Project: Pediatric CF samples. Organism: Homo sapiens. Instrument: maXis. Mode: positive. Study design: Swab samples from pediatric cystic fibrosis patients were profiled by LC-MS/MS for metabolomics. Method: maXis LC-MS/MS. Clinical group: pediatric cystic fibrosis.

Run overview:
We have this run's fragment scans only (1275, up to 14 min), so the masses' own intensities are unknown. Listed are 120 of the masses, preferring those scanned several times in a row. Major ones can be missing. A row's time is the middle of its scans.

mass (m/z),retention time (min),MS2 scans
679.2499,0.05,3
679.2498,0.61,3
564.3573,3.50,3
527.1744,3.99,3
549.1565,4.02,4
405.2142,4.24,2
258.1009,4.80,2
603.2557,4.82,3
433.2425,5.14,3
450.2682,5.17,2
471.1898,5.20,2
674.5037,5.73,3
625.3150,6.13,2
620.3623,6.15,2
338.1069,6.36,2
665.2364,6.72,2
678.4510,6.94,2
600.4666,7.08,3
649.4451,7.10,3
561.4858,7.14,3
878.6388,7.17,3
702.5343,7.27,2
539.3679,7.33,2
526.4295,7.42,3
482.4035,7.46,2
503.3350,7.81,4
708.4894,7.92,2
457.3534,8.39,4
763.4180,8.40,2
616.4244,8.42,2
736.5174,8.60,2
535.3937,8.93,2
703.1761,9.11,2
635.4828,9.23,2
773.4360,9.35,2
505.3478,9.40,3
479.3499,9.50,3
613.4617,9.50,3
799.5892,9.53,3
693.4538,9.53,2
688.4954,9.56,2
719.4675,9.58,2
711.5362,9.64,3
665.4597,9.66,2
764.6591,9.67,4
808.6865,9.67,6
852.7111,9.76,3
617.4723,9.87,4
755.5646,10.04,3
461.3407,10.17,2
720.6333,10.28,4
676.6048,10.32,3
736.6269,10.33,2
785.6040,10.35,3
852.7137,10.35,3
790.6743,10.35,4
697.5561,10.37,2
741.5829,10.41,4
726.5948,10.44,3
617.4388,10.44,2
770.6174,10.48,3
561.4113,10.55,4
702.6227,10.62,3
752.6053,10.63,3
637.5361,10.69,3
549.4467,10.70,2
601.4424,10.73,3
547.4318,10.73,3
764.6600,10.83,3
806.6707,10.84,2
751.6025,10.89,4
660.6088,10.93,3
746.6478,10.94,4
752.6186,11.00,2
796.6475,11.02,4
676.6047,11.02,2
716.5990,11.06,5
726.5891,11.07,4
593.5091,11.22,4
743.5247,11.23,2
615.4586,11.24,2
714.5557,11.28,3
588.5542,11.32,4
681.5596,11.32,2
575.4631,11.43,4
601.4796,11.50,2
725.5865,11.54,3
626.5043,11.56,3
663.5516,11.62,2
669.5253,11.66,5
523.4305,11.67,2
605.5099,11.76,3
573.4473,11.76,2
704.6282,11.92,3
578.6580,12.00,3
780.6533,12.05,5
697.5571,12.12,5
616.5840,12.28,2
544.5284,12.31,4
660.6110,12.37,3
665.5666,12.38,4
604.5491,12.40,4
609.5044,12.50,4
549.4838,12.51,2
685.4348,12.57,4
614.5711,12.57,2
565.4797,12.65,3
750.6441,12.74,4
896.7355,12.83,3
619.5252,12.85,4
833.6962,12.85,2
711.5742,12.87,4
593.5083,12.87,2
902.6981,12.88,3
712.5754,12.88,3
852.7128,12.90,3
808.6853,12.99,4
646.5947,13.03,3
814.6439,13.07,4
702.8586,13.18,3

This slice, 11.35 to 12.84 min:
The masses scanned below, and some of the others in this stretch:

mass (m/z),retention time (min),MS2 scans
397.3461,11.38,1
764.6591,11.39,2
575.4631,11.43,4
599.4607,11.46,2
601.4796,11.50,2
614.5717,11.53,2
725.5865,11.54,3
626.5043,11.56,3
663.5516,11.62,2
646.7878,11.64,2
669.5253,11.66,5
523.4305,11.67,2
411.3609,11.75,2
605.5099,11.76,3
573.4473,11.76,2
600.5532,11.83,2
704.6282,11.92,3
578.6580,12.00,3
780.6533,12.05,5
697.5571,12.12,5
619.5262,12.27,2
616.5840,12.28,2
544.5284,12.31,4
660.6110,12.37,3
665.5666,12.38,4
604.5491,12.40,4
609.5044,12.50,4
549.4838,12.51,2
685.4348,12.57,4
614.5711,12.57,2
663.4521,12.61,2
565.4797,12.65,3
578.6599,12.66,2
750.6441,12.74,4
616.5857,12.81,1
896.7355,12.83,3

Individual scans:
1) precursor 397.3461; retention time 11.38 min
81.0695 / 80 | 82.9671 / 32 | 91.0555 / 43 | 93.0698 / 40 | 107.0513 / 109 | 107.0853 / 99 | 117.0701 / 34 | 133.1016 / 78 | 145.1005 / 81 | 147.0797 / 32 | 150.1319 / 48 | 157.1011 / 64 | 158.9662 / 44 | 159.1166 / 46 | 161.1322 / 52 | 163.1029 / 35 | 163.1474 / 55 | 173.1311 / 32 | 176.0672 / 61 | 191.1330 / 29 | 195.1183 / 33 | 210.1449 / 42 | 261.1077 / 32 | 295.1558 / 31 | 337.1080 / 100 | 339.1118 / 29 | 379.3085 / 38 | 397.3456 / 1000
Best ion formula, uncertain: C28H45O+. This scan alone may not settle the call.

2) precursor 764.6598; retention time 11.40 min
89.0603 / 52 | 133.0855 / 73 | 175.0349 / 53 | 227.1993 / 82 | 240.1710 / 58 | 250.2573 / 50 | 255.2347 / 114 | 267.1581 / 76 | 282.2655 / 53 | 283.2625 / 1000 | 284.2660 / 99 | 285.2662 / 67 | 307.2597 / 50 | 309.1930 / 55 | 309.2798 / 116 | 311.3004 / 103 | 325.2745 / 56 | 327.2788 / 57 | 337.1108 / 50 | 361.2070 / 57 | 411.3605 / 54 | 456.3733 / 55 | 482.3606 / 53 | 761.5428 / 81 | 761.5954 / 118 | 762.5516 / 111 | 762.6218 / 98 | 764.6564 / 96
Fragments with one fitting formula: 133.0855 C6H13O3+, 89.0603 C4H9O2+. No confident formula. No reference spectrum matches.

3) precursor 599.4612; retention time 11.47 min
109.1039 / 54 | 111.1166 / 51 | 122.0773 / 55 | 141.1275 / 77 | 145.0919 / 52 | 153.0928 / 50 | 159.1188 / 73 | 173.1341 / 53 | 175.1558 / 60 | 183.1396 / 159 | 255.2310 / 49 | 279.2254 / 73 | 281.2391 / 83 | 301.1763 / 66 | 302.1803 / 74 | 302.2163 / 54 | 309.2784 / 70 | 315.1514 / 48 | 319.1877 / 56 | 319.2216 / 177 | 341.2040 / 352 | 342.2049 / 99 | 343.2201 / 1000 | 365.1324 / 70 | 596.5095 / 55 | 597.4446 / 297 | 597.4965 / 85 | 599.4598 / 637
Fragments with one fitting formula: 141.1275 C9H17O+, 111.1166 C8H15+. No confident formula. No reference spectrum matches.

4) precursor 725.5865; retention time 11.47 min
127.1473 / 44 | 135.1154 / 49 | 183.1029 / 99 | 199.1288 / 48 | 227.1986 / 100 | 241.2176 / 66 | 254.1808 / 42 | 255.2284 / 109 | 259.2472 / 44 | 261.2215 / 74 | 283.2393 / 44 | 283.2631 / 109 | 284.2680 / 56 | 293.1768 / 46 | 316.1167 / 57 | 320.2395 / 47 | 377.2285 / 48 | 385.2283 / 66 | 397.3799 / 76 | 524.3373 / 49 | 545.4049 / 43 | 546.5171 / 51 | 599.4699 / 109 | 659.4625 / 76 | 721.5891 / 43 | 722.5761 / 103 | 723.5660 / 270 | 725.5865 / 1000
Best ion formula, uncertain: C41H82NaO8+. This ion alone may not settle the call.

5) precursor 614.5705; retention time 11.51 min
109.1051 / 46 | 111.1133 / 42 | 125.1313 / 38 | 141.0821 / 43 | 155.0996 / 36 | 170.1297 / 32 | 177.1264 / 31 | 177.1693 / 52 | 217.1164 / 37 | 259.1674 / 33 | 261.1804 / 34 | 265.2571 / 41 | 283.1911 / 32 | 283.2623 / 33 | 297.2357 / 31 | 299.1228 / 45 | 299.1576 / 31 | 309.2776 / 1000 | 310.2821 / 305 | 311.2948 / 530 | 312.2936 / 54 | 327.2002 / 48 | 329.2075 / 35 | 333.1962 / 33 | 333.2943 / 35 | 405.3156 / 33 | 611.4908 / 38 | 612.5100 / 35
Composition C37H76NO5+; not identified further.
Peaks:
- 311.2948 C20H39O2+
- 309.2776 C20H37O2+

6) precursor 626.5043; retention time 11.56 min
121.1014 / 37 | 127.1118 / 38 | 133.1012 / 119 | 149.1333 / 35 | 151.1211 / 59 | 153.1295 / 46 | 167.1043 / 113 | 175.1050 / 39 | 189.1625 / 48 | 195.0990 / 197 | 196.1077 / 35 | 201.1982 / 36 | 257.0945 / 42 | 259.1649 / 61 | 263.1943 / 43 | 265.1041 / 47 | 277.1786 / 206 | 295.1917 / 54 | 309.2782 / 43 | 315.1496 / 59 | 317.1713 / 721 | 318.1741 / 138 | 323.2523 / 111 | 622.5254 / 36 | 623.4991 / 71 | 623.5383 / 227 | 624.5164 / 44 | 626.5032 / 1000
Fragments with one fitting formula: 133.1012 C10H13+, 127.1118 C8H15O+, 121.1014 C9H13+. No confident formula. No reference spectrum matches.

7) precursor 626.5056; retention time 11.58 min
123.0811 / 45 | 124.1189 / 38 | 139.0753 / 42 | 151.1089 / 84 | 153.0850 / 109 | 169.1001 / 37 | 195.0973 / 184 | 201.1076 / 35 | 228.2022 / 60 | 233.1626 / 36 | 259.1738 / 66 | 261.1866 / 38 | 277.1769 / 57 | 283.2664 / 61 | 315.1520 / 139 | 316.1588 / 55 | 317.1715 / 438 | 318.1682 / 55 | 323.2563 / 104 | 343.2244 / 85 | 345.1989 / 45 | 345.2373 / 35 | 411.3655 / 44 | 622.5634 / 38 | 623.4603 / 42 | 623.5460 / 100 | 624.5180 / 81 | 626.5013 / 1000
Fragments with one fitting formula: 169.1001 C13H13+. No confident formula. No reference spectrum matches.

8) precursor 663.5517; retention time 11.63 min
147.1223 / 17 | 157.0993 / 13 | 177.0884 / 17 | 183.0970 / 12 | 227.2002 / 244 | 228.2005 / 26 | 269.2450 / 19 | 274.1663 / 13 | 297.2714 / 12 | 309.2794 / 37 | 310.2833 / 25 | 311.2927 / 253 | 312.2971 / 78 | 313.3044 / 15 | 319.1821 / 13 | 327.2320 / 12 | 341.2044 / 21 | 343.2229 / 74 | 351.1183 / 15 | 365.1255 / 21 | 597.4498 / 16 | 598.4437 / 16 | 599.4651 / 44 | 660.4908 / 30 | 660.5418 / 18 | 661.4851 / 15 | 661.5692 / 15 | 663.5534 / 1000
Best ion formula, uncertain: C41H75O6+.
Peaks:
- 663.5534 C41H75O6+ (precursor)
- 327.2320 C22H31O2+
- 311.2927 C20H39O2+
- 309.2794 C20H37O2+
- 227.2002 C14H27O2+

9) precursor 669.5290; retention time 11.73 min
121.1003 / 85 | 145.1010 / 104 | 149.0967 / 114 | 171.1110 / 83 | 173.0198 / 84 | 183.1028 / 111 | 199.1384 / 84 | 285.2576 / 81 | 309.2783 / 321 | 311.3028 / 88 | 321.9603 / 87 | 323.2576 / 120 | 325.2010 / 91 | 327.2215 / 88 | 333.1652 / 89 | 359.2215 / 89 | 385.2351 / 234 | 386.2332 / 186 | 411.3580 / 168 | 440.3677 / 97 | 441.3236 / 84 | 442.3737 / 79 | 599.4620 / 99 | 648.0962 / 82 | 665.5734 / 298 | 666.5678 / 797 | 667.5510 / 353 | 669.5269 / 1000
Fragments with one fitting formula: 145.1010 C11H13+, 121.1003 C9H13+. No confident formula. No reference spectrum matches.

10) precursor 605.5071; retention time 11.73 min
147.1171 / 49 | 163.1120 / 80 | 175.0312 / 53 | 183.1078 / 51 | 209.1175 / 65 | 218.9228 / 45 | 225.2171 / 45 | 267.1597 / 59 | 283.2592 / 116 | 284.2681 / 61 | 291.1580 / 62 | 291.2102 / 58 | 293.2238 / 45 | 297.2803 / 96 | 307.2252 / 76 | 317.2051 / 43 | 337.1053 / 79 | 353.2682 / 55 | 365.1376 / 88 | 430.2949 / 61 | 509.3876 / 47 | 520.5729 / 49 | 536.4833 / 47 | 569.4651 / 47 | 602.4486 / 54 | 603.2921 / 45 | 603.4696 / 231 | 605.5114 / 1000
Fragments with one fitting formula: 163.1120 C11H15O+, 147.1171 C11H15+. No confident formula. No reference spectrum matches.

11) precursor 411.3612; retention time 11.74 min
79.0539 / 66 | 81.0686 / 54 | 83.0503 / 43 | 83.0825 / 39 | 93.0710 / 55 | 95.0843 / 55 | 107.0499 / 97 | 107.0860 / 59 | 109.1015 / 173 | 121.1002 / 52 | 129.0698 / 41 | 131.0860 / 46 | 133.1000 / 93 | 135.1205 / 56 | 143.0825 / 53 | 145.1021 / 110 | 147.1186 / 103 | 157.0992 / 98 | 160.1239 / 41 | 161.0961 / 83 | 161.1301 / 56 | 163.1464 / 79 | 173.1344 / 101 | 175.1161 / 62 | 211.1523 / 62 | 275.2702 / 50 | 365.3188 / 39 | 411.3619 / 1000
Best ion formula, uncertain: C29H47O+.

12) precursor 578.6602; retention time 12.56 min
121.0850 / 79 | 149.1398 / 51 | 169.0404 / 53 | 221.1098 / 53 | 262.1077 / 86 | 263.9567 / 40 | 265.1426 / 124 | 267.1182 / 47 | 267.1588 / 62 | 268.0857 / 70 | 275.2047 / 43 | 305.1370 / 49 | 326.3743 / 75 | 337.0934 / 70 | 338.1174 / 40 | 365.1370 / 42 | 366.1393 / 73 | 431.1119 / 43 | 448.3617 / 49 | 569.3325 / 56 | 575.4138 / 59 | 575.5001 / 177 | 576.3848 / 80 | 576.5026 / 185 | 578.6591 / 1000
Fragments with one fitting formula: 149.1398 C5H17N4O+, 121.0850 C5H13O3+. No confident formula. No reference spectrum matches.

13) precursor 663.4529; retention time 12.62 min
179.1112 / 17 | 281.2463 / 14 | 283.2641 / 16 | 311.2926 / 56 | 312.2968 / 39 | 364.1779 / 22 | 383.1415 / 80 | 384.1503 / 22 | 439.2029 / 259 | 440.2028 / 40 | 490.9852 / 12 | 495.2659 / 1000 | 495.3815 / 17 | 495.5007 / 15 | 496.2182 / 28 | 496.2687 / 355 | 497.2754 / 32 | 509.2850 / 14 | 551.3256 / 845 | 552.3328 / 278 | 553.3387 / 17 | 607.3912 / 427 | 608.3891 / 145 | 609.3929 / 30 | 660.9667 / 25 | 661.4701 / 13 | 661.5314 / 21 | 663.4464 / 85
[M+H]+, C42H63O4P, c1cc(OP(=O)(Oc2ccc(C(C)(C)C)cc2C(C)(C)C)Oc2ccc(C(C)(C)C)cc2C(C)(C)C)c(C(C)(C)C)cc1C(C)(C)C, Tris(2,4-di-tert-butylphenyl)phosphate [level 2].
Peaks:
- 663.4464 C42H64O4P+ (precursor)
- 607.3912 C38H56O4P+ (C4H8 lost)
- 552.3328 C34H49O4P+•
- 551.3256 C34H48O4P+ (C8H16 lost)
- 495.2659 C30H40O4P+ (C12H24 lost)
- 439.2029 C26H32O4P+
- 383.1415 C22H24O4P+

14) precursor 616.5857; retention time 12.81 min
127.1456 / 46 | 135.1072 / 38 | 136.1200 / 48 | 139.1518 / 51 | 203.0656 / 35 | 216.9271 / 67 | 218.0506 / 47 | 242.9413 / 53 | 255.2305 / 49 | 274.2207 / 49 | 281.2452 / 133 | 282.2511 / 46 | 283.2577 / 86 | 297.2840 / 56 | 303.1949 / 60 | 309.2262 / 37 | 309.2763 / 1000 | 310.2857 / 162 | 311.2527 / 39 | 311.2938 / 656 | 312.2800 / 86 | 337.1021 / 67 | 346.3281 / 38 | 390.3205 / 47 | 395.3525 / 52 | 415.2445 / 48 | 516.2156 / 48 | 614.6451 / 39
Tentative formulas, best first: C37H78NO5+ 0.56. If right, neutral C37H74O5, [M+NH4]+. Under C37H78NO5+: peaks explained: 390.3205 C21H44NO5+, 311.2938 C20H39O2+, 309.2763 C20H37O2+, 255.2305 C16H31O2+. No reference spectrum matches.

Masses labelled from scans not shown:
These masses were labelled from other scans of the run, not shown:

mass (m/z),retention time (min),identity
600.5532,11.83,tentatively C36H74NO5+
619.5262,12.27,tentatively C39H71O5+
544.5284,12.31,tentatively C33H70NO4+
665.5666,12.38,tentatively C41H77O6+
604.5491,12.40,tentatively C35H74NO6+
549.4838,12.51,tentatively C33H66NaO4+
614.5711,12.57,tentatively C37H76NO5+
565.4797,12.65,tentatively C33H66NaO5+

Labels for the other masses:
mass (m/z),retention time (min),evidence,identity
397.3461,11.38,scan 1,tentatively C28H45O+
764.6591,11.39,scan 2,not assigned
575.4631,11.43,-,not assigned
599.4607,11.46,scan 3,not assigned
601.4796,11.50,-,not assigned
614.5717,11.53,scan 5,C37H76NO5+
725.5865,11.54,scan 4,tentatively C41H82NaO8+
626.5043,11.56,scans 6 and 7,not assigned
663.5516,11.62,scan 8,tentatively C41H75O6+
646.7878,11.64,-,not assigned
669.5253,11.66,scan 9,not assigned
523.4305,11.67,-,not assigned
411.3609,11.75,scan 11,tentatively C29H47O+
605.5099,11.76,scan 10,not assigned
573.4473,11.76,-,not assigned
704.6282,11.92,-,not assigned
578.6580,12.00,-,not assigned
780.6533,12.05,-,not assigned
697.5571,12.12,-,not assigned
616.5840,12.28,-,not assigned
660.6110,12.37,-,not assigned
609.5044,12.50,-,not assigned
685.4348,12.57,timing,"probably [M+Na]+ of the molecule that gives 663.4521 (putatively Tris(2,4-di-tert-butylphenyl)phosphate), usually a lab contaminant"
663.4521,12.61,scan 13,"putatively Tris(2,4-di-tert-butylphenyl)phosphate, C42H63O4P [M+H]+, usually a lab contaminant"
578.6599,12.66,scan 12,not assigned
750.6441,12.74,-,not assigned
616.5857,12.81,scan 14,not assigned
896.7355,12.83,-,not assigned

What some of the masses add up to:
- At 12.61 min, 2 masses probably come from one molecule, putatively Tris(2,4-di-tert-butylphenyl)phosphate (C42H63O4P), usually a lab contaminant: 663.4521 [M+H]+ and 685.4348 [M+Na]+.